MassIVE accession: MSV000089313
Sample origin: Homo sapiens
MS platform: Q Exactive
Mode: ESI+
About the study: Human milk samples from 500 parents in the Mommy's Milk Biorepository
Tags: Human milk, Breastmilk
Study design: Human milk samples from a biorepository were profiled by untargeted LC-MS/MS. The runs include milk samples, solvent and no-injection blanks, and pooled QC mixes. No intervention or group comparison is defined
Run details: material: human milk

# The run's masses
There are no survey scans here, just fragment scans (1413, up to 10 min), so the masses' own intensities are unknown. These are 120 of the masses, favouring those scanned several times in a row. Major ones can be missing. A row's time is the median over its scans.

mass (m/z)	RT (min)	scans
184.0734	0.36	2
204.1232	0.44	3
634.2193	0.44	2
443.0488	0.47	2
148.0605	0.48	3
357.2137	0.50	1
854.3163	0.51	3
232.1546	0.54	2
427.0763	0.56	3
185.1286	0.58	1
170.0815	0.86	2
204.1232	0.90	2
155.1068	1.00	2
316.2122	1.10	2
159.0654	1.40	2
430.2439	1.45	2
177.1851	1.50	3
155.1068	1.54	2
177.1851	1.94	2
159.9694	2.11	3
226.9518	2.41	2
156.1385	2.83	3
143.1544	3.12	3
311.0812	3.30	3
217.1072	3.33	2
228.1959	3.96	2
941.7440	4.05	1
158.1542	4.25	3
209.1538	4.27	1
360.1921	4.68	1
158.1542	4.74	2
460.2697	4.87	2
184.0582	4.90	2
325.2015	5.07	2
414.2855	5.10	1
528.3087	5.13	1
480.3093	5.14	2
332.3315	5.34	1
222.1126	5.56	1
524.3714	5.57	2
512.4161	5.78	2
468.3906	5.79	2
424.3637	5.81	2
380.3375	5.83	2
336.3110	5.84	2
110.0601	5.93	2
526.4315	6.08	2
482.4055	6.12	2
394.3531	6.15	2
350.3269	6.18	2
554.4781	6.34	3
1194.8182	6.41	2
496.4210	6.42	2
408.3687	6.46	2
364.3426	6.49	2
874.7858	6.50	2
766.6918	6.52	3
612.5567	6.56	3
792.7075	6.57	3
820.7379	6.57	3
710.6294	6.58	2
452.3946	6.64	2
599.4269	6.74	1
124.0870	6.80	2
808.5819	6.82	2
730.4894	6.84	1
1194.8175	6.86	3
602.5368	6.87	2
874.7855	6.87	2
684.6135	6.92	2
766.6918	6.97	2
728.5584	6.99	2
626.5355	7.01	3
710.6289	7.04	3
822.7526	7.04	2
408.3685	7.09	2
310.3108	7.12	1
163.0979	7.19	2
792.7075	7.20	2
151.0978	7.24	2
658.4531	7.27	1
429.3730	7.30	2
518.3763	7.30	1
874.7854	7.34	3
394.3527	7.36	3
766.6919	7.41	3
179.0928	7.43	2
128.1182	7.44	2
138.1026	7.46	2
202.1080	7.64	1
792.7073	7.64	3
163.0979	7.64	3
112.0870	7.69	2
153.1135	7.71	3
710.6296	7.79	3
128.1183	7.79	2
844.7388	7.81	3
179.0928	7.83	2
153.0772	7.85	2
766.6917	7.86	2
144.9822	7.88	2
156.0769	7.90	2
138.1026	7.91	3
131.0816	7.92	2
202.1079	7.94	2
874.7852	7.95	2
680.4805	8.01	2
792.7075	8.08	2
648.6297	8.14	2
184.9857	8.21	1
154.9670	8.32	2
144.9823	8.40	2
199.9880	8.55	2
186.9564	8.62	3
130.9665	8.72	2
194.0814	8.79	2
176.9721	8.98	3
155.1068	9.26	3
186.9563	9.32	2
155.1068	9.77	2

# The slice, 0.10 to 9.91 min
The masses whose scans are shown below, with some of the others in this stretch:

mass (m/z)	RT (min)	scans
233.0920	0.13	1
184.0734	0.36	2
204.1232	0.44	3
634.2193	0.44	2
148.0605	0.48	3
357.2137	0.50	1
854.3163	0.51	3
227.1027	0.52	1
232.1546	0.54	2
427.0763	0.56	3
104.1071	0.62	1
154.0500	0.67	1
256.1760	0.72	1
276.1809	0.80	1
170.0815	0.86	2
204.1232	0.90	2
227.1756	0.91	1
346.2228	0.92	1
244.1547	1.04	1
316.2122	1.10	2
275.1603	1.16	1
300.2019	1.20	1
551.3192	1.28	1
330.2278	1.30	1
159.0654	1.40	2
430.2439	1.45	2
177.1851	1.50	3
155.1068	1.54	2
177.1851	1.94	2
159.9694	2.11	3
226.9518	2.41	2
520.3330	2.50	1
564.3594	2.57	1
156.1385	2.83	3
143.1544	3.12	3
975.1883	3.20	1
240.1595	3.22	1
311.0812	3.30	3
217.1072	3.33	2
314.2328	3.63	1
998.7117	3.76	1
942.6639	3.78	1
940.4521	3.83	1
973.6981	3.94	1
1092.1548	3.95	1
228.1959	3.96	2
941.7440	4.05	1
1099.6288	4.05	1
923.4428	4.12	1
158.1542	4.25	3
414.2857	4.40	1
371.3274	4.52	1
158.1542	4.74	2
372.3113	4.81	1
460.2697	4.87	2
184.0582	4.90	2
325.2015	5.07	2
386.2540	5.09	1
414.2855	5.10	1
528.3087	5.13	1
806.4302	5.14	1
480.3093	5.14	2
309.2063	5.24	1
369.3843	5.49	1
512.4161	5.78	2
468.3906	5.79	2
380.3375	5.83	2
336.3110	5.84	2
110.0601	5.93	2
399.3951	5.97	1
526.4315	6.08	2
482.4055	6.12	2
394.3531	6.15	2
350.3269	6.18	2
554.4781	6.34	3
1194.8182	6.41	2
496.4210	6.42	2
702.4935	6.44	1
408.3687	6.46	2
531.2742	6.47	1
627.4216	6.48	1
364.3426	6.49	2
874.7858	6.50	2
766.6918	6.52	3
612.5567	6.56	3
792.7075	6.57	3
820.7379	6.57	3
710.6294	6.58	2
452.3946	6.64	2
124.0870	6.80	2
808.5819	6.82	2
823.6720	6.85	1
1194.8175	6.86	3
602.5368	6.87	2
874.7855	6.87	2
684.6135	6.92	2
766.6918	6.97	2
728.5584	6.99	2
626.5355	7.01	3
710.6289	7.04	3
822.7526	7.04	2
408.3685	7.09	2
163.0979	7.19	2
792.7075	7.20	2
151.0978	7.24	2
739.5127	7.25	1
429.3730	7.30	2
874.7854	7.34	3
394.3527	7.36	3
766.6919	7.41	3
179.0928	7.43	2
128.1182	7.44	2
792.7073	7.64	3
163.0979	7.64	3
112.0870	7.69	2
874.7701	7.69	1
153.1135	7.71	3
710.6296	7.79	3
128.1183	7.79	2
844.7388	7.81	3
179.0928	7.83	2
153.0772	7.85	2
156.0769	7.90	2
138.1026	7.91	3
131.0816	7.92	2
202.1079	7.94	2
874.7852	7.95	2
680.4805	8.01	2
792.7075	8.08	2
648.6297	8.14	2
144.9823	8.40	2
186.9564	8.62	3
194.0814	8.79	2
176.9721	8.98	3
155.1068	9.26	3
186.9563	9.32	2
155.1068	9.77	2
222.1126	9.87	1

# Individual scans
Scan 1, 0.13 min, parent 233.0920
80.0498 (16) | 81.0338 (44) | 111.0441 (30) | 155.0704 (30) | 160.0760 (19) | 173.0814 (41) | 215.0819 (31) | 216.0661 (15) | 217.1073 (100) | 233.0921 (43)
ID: Precursor loses NH3 to 216.0661, H2O to 215.0819. Composition C12H13N2O3+; not identified further. (p = 0.97)

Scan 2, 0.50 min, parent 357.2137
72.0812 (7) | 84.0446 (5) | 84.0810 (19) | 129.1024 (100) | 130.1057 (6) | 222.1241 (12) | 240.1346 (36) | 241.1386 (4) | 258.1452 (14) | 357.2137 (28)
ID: Composition C16H29N4O5+; not identified further. (p = 0.97).
Chance of each structure:
- Glu-Lys-Val, CC(C)C(NC(=O)C(CCCCN)NC(=O)C(N)CCC(=O)O)C(=O)O as [M+H-H2O]+, p=0.17
- CC(C)C(NC(=O)C(CCCCN)NC(=O)C1CCC(=O)N1)C(=O)O as [M+H]+ (in silico), p=0.11
- none of these, p=0.72

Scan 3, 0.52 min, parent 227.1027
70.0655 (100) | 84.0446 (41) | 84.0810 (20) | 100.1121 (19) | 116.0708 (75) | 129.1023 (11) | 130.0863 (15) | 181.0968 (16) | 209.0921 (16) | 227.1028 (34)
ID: Likely formula C10H14N2O4 ([M+H]+, ion C10H15N2O4+). (p = 0.90) Likely class: Carboxylic acids and derivatives.

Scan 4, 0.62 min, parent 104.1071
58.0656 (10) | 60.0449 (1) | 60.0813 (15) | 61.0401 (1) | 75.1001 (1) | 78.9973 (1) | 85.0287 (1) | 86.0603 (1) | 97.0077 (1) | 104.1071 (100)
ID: Fragment formulas: 60.0813 C3H10N+, 60.0449 C2H6NO+, 58.0656 C3H8N+. Choline, C[N+](C)(C)CCO; C5H14NO, [M]+. No standard was run. (p = 0.95). Likely class: Organonitrogen compounds.
Chance of each structure for C5H14NO [M]+:
- Choline, C[N+](C)(C)CCO, p=0.95
- none of these, p=0.05

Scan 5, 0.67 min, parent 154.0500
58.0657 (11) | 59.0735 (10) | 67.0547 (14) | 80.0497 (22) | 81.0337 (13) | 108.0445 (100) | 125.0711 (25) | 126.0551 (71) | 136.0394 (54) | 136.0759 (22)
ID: Likely formula C7H7NO3 ([M+H]+, ion C7H8NO3+). (p = 0.90).
Chance of each structure for C7H7NO3 [M+H]+:
- 3-Hydroxyanthranilic acid, Nc1c(O)cccc1C(=O)O, p=0.07
- 3-amino-2,4-dihydroxybenzaldehyde, Nc1c(O)ccc(C=O)c1O, p=0.04
- none of these, p=0.89

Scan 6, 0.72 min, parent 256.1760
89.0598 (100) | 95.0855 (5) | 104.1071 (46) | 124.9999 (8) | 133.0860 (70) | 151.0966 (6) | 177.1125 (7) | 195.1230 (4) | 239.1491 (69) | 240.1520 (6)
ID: Composition C10H26NO6+; not identified further. (p = 1.00) Likely class: Organooxygen compounds.

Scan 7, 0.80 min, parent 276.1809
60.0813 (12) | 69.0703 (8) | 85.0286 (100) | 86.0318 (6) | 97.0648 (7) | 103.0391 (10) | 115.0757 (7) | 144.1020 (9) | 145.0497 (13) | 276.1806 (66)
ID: Lipid: CAR 6:0;O (C13H25NO5, [M+H]+).

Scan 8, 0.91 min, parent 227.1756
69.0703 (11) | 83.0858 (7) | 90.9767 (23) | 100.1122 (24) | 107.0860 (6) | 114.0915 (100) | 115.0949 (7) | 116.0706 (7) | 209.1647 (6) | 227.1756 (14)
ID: Composition C12H23N2O2+; not identified further. (p = 0.99)

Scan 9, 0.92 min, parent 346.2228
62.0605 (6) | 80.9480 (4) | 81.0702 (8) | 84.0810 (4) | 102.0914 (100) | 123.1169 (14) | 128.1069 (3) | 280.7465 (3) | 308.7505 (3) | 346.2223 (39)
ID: Peaks explained: 123.1169 C9H15+, 102.0914 C5H12NO+, 81.0702 C6H9+, 62.0605 C2H8NO+. Likely formula C17H31NO6 ([M+H]+, ion C17H32NO6+). (p = 0.98).
Chance of each structure for C17H31NO6 [M+H]+:
- CC1(C)CC(OC(=O)CCC(=O)OCCO)CC(C)(C)N1CCO (in silico), p=0.16
- CC1(C)CC(OCCOC(=O)CCC(=O)O)CC(C)(C)N1CCO (in silico), p=0.05
- none of these, p=0.79

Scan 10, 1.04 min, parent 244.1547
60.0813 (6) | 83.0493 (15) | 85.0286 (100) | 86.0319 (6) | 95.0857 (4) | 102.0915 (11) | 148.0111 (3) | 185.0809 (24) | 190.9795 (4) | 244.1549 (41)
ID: Lipid CAR 5:1 (C12H22NO4, [M]+), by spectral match. Compound class: acylcarnitine.

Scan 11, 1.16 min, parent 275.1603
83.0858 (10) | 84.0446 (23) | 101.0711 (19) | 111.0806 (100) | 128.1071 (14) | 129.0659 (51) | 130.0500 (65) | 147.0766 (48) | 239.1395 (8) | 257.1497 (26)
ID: Fragment formulas: 130.0500 C5H8NO3+, 129.0659 C5H9N2O2+, 111.0806 C7H11O+. Likely formula C12H22N2O5 ([M+H]+, ion C12H23N2O5+). (p = 0.99) Likely class: Carboxylic acids and derivatives.

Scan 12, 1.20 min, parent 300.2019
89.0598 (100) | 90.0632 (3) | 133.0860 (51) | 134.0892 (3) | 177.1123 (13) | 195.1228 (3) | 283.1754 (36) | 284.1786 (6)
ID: Fragments: 133.0860 C6H13O3+, 89.0598 C4H9O2+. Hexaethylene glycol, OCCOCCOCCOCCOCCOCCO; C12H26O7, [M+NH4]+. No standard was run. (p = 0.94). Likely class: Organooxygen compounds.
Chance of each structure for C12H26O7 [M+NH4]+:
- Hexaethylene glycol, OCCOCCOCCOCCOCCOCCO, p=0.94
- none of these, p=0.06

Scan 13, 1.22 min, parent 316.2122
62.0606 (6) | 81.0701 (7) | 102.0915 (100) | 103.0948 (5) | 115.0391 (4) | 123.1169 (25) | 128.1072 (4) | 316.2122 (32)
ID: Likely formula C16H29NO5 ([M+H]+, ion C16H30NO5+). (p = 0.92). Likely class: Fatty Acyls.
Chance of each structure for C16H29NO5 [M+H]+:
- COC(=O)CCC(=O)OCCN1C(C)(C)CC(O)CC1(C)C, p=0.11
- CC1(C)CC(OC(=O)CCCC(=O)O)CC(C)(C)N1CCO (in silico), p=0.03
- COC(=O)CCC(=O)OC1CC(C)(C)N(CCO)C(C)(C)C1 (in silico), p=0.03
- none of these, p=0.83

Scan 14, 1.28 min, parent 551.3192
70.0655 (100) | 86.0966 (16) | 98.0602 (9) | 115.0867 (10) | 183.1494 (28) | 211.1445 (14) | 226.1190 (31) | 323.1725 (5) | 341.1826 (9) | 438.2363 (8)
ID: Fragment formulas: 226.1190 C10H16N3O3+, 211.1445 C11H19N2O2+, 183.1494 C10H19N2O+, 115.0867 C5H11N2O+, 86.0966 C5H12N+, 70.0655 C4H8N+. Likely formula C26H42N6O7 ([M+H]+, ion C26H43N6O7+). (p = 1.00) Likely class: Polypeptides.

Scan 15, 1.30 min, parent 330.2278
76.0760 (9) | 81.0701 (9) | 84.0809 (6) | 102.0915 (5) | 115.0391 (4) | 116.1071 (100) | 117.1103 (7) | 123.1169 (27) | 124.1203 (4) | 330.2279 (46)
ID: Likely formula C17H31NO5 ([M+H]+, ion C17H32NO5+). (p = 0.96). Likely class: Fatty Acyls.
Chance of each structure for C17H31NO5 [M+H]+:
- COCCN1C(C)(C)CC(OC(=O)CCCC(=O)O)CC1(C)C (in silico), p=0.09
- COCCN1C(C)(C)CC(OC(=O)CCC(=O)OC)CC1(C)C (in silico), p=0.06
- none of these, p=0.85

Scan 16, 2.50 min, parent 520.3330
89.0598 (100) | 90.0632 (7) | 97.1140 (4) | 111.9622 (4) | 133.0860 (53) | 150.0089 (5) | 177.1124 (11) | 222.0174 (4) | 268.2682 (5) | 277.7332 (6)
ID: Peaks explained: 177.1124 C8H17O4+, 133.0860 C6H13O3+, 89.0598 C4H9O2+. undecaethylene glycol, OCCOCCOCCOCCOCCOCCOCCOCCOCCOCCOCCO; C22H46O12, [M+NH4]+. No standard was run. (p = 0.93). Likely class: Organooxygen compounds.
Chance of each structure for C22H46O12 [M+NH4]+:
- undecaethylene glycol, OCCOCCOCCOCCOCCOCCOCCOCCOCCOCCOCCO, p=0.93
- none of these, p=0.07

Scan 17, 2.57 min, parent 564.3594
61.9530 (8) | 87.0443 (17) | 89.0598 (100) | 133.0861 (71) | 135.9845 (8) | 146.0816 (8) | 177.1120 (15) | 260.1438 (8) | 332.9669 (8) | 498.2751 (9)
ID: dodecaethylene glycol, OCCOCCOCCOCCOCCOCCOCCOCCOCCOCCOCCOCCO; C24H50O13, [M+NH4]+. No standard was run. (p = 0.93). Likely class: Organooxygen compounds.
Chance of each structure for C24H50O13 [M+NH4]+:
- dodecaethylene glycol, OCCOCCOCCOCCOCCOCCOCCOCCOCCOCCOCCOCCO, p=0.93
- none of these, p=0.07

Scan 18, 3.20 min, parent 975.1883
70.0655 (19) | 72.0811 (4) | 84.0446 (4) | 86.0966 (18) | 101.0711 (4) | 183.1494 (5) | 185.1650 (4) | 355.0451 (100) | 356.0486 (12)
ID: By mass alone: 86.0966 C5H12N+, 70.0655 C4H8N+. No formula scored well. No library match.

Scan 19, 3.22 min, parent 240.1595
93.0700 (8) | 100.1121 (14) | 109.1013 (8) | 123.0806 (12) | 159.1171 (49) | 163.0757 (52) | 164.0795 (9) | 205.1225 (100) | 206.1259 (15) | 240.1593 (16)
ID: Precursor loses H2O + NH3 to 205.1225. [M+NH4]+ of C13H18O3, probably 2-Hydroxyibuprofen, CC(C(=O)O)c1ccc(CC(C)(C)O)cc1. (p = 0.76). Likely class: Phenylpropanoic acids.
Chance of each structure for C13H18O3 [M+NH4]+:
- 2-Hydroxyibuprofen, CC(C(=O)O)c1ccc(CC(C)(C)O)cc1, p=0.76
- none of these, p=0.24

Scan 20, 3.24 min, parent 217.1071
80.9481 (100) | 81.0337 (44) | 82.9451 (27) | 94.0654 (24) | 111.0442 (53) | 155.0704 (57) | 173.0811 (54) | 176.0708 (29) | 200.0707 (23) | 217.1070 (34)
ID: Ion formula probably C10H17O5+. A better scan would help confirm this. Some main peaks are unassigned, so the spectrum may be mixed.

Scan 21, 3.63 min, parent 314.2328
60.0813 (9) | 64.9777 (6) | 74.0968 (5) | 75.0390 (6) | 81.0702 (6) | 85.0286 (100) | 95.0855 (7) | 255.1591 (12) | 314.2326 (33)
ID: Lipid: CAR 10:1 (C17H31NO4, [M+H]+). Double-bond position and branching are not determined.

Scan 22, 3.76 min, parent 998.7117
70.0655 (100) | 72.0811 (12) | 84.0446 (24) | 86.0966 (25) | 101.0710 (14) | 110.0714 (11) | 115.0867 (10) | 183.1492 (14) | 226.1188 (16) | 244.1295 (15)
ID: By mass alone: 101.0710 C4H9N2O+, 86.0966 C5H12N+, 84.0446 C4H6NO+, 72.0811 C4H10N+, 70.0655 C4H8N+. No formula scored well. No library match.

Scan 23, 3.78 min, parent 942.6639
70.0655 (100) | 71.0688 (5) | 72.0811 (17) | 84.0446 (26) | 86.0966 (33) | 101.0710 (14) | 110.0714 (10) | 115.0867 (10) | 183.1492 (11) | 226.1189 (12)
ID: By mass alone: 101.0710 C4H9N2O+, 86.0966 C5H12N+, 84.0446 C4H6NO+, 72.0811 C4H10N+, 70.0655 C4H8N+. No formula scored well. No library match.

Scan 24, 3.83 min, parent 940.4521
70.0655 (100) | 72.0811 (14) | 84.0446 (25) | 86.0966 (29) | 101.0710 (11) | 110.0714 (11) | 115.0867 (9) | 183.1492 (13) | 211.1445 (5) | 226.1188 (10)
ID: By mass alone: 110.0714 C5H8N3+, 86.0966 C5H12N+, 84.0446 C4H6NO+, 72.0811 C4H10N+, 70.0655 C4H8N+. No formula scored well. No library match.

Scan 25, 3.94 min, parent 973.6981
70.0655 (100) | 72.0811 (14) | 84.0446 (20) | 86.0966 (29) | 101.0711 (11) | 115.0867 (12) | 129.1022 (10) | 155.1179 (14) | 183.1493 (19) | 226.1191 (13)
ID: By mass alone: 155.1179 C8H15N2O+, 86.0966 C5H12N+, 84.0446 C4H6NO+, 72.0811 C4H10N+, 70.0655 C4H8N+. No formula scored well. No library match.

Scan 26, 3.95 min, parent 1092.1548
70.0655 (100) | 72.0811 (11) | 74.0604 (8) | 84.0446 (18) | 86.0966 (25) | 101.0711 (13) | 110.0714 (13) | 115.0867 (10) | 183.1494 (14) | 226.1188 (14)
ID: By mass alone: 110.0714 C5H8N3+, 101.0711 C4H9N2O+, 86.0966 C5H12N+, 84.0446 C4H6NO+, 70.0655 C4H8N+. No formula scored well. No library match.

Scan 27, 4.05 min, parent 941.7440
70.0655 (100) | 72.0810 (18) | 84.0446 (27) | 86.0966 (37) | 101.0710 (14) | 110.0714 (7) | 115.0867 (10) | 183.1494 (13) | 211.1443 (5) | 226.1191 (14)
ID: By mass alone: 101.0710 C4H9N2O+, 86.0966 C5H12N+, 84.0446 C4H6NO+, 72.0810 C4H10N+, 70.0655 C4H8N+. No formula scored well. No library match.

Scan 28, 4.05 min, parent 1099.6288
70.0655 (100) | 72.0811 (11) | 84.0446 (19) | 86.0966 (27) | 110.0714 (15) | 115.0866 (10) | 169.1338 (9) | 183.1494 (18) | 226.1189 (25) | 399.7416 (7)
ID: By mass alone: 110.0714 C5H8N3+, 86.0966 C5H12N+, 84.0446 C4H6NO+, 72.0811 C4H10N+, 70.0655 C4H8N+. No formula scored well. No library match.

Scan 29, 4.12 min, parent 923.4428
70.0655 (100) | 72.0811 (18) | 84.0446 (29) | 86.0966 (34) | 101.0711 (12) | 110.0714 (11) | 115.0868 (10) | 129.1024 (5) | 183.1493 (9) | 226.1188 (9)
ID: By mass alone: 101.0711 C4H9N2O+, 86.0966 C5H12N+, 84.0446 C4H6NO+, 72.0811 C4H10N+, 70.0655 C4H8N+. No formula scored well. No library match.

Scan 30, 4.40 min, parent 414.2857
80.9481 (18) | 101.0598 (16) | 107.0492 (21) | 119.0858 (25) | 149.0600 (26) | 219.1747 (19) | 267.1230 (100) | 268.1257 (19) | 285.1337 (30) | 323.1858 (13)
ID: Composition C22H40NO6+; not identified further. Some main peaks are unassigned, so the spectrum may be mixed.

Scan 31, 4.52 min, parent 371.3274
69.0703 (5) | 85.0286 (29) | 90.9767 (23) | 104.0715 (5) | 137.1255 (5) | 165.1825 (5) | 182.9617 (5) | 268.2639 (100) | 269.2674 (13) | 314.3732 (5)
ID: Composition C21H43N2O3+; not identified further. A better scan would help confirm this. (p = 0.97)

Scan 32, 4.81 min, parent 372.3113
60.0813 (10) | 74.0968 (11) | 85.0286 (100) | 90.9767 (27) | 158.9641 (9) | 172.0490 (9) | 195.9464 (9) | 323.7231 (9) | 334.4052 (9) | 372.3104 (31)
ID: Assigned ions: 85.0286 C4H5O2+, 74.0968 C4H12N+. Ion formula probably C21H42NO4+. (p = 0.82)

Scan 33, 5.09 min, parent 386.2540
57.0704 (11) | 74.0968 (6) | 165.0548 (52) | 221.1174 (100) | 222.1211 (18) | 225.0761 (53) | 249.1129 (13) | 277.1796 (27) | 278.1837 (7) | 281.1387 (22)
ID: By mass alone: 74.0968 C4H12N+, 57.0704 C4H9+. No formula scored well. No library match.

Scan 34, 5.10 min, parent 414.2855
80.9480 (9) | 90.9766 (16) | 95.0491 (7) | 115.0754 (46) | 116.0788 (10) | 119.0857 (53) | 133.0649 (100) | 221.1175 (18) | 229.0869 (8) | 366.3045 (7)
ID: Ion formula probably C22H40NO6+. (p = 0.55)

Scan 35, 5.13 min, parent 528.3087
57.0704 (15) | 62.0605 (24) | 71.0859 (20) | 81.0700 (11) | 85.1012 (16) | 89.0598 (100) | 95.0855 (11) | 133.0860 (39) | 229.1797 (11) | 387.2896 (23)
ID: Precursor loses C2H8NO4P to 387.2896. Likely the lipid LPE 22:5 (C27H46NO7P, [M+H]+). (p = 0.75)

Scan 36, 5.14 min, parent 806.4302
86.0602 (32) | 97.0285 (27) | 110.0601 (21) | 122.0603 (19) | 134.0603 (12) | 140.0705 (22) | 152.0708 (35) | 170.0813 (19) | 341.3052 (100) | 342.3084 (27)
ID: By mass alone: 152.0708 C8H10NO2+, 140.0705 C7H10NO2+, 110.0601 C6H8NO+, 97.0285 C5H5O2+, 86.0602 C4H8NO+. No formula scored well. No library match.

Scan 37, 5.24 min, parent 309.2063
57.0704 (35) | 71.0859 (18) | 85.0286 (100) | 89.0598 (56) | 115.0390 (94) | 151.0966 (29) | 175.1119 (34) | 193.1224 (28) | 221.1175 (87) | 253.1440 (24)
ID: Precursor loses C4H8 to 253.1440. Assigned ions: 221.1175 C13H17O3+, 115.0390 C5H7O3+, 85.0286 C4H5O2+, 57.0704 C4H9+. Likely formula C18H28O4 ([M+H]+, ion C18H29O4+). (p = 0.82)

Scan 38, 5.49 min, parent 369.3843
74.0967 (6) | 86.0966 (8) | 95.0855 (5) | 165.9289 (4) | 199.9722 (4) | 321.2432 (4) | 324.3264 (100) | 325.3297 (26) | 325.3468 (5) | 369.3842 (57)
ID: Precursor loses C2H7N to 324.3264. [M+H]+ of C23H48N2O; a weak lead is Stearamidopropyl dimethylamine, CCCCCCCCCCCCCCCCCC(=O)NCCCN(C)C or something close to it. (p = 0.66) Likely class: Fatty Acyls.

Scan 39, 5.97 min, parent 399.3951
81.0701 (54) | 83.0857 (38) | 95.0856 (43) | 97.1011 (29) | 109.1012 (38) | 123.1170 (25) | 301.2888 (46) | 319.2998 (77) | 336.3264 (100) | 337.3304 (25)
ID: By mass alone: 109.1012 C8H13+, 97.1011 C7H13+, 95.0856 C7H11+, 83.0857 C6H11+, 81.0701 C6H9+. Ranked ion formulas (unconfirmed): C24H51N2O2+ 0.32. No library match.

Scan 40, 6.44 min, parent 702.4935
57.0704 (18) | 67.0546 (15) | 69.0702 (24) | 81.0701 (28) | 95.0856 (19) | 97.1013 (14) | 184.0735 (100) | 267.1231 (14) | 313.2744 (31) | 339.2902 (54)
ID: By mass alone: 95.0856 C7H11+, 81.0701 C6H9+, 69.0702 C5H9+, 67.0546 C5H7+, 57.0704 C4H9+. Ranked ion formulas (unconfirmed): C41H68NO8+ 0.39. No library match.

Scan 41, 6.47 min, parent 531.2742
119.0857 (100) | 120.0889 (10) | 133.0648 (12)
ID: Ranked ion formulas (unconfirmed): C33H39O6+ 0.54; C25H43N2O8S+ 0.10. If right, neutral C33H38O6, [M+H]+. Under C33H39O6+: peaks explained: 133.0648 C9H9O+, 119.0857 C9H11+. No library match.

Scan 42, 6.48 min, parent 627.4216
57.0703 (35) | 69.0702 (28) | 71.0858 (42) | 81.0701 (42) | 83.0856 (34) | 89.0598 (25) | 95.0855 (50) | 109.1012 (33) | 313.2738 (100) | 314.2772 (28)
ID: Ranked ion formulas (unconfirmed): C33H59N2O9+ 0.56. Under C33H59N2O9+: assigned ions: 313.2738 C19H37O3+, 95.0855 C7H11+, 71.0858 C5H11+. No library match.

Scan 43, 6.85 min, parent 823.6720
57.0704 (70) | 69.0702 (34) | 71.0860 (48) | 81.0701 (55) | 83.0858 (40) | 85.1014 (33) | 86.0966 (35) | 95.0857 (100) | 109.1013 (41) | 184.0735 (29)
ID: By mass alone: 109.1013 C8H13+, 95.0857 C7H11+, 83.0858 C6H11+, 81.0701 C6H9+, 71.0860 C5H11+. No formula scored well. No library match.

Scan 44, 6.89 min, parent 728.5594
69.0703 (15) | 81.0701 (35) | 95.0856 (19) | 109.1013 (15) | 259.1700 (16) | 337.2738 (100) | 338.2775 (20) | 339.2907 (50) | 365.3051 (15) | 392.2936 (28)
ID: Likely formula C41H78NO7P ([M+H]+, ion C41H79NO7P+). (p = 0.95) Likely class: Glycerophospholipids.

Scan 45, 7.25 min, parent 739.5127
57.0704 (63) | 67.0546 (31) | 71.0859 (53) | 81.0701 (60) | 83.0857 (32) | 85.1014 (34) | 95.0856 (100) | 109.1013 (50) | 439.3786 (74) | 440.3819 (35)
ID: By mass alone: 109.1013 C8H13+, 95.0856 C7H11+, 85.1014 C6H13+, 81.0701 C6H9+, 71.0859 C5H11+. No formula scored well. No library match.

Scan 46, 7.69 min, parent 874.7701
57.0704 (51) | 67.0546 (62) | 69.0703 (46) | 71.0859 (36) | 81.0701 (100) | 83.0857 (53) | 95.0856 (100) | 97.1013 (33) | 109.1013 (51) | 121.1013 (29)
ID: By mass alone: 95.0856 C7H11+, 83.0857 C6H11+, 81.0701 C6H9+, 67.0546 C5H7+, 57.0704 C4H9+. No formula scored well. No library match.

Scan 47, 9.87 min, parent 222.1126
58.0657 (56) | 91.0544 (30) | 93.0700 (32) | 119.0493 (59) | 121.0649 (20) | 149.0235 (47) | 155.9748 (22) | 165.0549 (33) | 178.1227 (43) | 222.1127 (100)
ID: Precursor loses CO2 to 178.1227, C5H7NO3 to 93.0700. Likely formula C12H15NO3 ([M+H]+, ion C12H16NO3+). (p = 0.89)

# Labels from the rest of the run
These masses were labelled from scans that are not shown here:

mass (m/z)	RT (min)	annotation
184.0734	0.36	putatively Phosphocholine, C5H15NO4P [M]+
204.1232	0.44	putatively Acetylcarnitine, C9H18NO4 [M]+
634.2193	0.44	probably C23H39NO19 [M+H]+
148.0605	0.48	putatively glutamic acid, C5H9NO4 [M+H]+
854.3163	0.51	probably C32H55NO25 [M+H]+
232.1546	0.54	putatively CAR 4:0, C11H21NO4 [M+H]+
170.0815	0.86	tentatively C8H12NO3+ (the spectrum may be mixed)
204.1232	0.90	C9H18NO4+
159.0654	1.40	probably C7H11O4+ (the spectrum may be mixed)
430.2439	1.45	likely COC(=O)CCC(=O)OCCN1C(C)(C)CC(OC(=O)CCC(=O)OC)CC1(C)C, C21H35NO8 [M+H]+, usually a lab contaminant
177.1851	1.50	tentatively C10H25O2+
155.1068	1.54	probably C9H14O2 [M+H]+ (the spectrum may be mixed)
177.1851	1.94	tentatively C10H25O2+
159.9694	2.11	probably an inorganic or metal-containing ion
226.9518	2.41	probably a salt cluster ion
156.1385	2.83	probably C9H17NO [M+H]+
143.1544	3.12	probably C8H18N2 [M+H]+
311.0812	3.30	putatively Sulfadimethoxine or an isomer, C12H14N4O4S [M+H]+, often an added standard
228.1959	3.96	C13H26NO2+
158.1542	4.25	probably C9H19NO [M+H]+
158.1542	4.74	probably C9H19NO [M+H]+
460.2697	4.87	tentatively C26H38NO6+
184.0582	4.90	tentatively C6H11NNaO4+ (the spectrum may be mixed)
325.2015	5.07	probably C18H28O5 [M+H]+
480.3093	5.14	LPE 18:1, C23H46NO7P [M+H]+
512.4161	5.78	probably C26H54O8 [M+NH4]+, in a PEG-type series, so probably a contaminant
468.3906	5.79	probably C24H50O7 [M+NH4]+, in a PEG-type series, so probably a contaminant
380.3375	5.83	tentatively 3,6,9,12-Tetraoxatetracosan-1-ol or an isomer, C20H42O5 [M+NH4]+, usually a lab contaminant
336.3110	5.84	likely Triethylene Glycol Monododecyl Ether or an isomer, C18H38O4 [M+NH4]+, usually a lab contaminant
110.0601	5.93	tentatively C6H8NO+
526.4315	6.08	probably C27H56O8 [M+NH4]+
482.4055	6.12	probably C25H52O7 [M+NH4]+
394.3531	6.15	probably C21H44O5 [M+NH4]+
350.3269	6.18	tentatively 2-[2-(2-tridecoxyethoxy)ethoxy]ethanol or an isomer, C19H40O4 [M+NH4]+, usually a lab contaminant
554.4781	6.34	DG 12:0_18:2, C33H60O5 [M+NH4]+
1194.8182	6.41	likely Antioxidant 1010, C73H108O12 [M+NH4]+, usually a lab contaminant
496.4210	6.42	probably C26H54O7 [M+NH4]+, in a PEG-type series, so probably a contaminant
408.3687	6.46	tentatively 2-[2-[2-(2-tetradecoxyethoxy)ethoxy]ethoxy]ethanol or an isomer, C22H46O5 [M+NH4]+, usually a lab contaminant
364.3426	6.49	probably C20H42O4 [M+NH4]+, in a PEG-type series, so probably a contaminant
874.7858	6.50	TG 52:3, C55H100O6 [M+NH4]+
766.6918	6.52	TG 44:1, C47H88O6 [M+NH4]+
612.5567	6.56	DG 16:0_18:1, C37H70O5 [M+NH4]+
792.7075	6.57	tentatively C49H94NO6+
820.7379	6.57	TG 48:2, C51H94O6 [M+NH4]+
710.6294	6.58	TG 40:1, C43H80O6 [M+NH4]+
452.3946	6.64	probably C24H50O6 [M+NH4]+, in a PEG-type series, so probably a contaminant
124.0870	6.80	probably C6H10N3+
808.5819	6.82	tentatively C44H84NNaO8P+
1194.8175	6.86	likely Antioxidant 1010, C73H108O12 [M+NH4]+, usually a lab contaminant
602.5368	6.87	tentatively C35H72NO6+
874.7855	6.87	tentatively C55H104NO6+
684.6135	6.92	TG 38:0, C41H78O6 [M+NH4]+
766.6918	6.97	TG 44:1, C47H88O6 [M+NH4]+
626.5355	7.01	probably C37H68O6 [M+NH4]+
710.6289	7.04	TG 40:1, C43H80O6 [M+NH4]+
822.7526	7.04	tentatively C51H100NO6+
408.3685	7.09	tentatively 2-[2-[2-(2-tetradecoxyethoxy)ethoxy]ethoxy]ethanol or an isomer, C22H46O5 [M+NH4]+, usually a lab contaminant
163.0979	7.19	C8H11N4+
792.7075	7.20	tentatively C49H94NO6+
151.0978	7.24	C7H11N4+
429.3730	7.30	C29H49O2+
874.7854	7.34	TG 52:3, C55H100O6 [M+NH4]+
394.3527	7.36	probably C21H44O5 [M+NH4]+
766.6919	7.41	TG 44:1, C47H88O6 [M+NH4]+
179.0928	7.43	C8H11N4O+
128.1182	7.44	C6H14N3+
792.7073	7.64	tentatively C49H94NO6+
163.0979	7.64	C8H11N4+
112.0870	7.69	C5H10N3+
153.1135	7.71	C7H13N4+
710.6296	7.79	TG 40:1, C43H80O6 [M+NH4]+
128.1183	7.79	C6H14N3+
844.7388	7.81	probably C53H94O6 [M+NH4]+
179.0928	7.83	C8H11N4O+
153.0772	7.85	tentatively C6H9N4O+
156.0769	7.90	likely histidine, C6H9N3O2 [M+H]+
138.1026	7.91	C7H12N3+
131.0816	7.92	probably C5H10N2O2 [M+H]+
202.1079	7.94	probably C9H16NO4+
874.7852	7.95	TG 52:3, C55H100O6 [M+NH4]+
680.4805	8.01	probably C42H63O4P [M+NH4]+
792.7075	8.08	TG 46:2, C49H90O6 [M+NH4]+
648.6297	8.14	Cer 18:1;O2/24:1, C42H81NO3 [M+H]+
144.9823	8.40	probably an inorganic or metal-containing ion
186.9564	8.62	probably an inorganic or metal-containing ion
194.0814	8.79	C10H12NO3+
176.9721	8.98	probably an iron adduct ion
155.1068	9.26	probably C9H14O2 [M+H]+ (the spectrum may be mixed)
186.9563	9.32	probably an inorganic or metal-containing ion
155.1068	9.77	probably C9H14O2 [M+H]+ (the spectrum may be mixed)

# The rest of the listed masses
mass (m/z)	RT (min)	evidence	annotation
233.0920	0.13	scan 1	C12H13N2O3+
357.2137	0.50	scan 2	C16H29N4O5+
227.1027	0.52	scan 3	probably C10H14N2O4 [M+H]+
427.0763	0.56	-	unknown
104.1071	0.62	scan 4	Choline, C5H14NO [M]+
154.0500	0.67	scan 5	probably C7H7NO3 [M+H]+
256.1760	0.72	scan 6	C10H26NO6+
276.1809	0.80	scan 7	CAR 6:0;O, C13H25NO5 [M+H]+
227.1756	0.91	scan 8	C12H23N2O2+
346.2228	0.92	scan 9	probably C17H31NO6 [M+H]+
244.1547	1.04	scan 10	putatively CAR 5:1, C12H22NO4 [M]+
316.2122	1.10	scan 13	probably C16H29NO5 [M+H]+
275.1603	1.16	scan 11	probably C12H22N2O5 [M+H]+
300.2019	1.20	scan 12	Hexaethylene glycol, C12H26O7 [M+NH4]+, usually a lab contaminant
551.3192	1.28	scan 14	probably C26H42N6O7 [M+H]+
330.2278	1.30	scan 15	probably C17H31NO5 [M+H]+
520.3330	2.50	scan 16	undecaethylene glycol, C22H46O12 [M+NH4]+, usually a lab contaminant
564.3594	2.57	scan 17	dodecaethylene glycol, C24H50O13 [M+NH4]+, usually a lab contaminant
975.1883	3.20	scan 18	unknown
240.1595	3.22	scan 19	likely 2-Hydroxyibuprofen, C13H18O3 [M+NH4]+
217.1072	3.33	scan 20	tentatively C10H17O5+ (the spectrum may be mixed)
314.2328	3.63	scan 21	CAR 10:1, C17H31NO4 [M+H]+
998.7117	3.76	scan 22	unknown
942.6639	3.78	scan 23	unknown
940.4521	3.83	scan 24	unknown
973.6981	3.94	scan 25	unknown
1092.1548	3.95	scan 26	unknown
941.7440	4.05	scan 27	unknown
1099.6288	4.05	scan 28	unknown
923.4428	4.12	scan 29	unknown
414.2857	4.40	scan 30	probably C22H40NO6+ (the spectrum may be mixed)
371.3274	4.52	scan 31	probably C21H43N2O3+
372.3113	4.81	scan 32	tentatively C21H42NO4+
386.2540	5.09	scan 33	unknown
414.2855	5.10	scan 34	tentatively C22H40NO6+
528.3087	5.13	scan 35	likely LPE 22:5, C27H46NO7P [M+H]+
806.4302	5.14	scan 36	unknown
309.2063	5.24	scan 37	probably C18H28O4 [M+H]+
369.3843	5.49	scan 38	tentatively Stearamidopropyl dimethylamine or an isomer, C23H48N2O [M+H]+, usually a lab contaminant
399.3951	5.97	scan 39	unknown
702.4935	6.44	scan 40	unknown
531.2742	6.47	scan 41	unknown
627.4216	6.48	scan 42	unknown
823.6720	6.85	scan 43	unknown
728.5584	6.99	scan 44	probably C41H78NO7P [M+H]+
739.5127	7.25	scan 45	unknown
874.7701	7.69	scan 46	unknown
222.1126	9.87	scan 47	probably C12H15NO3 [M+H]+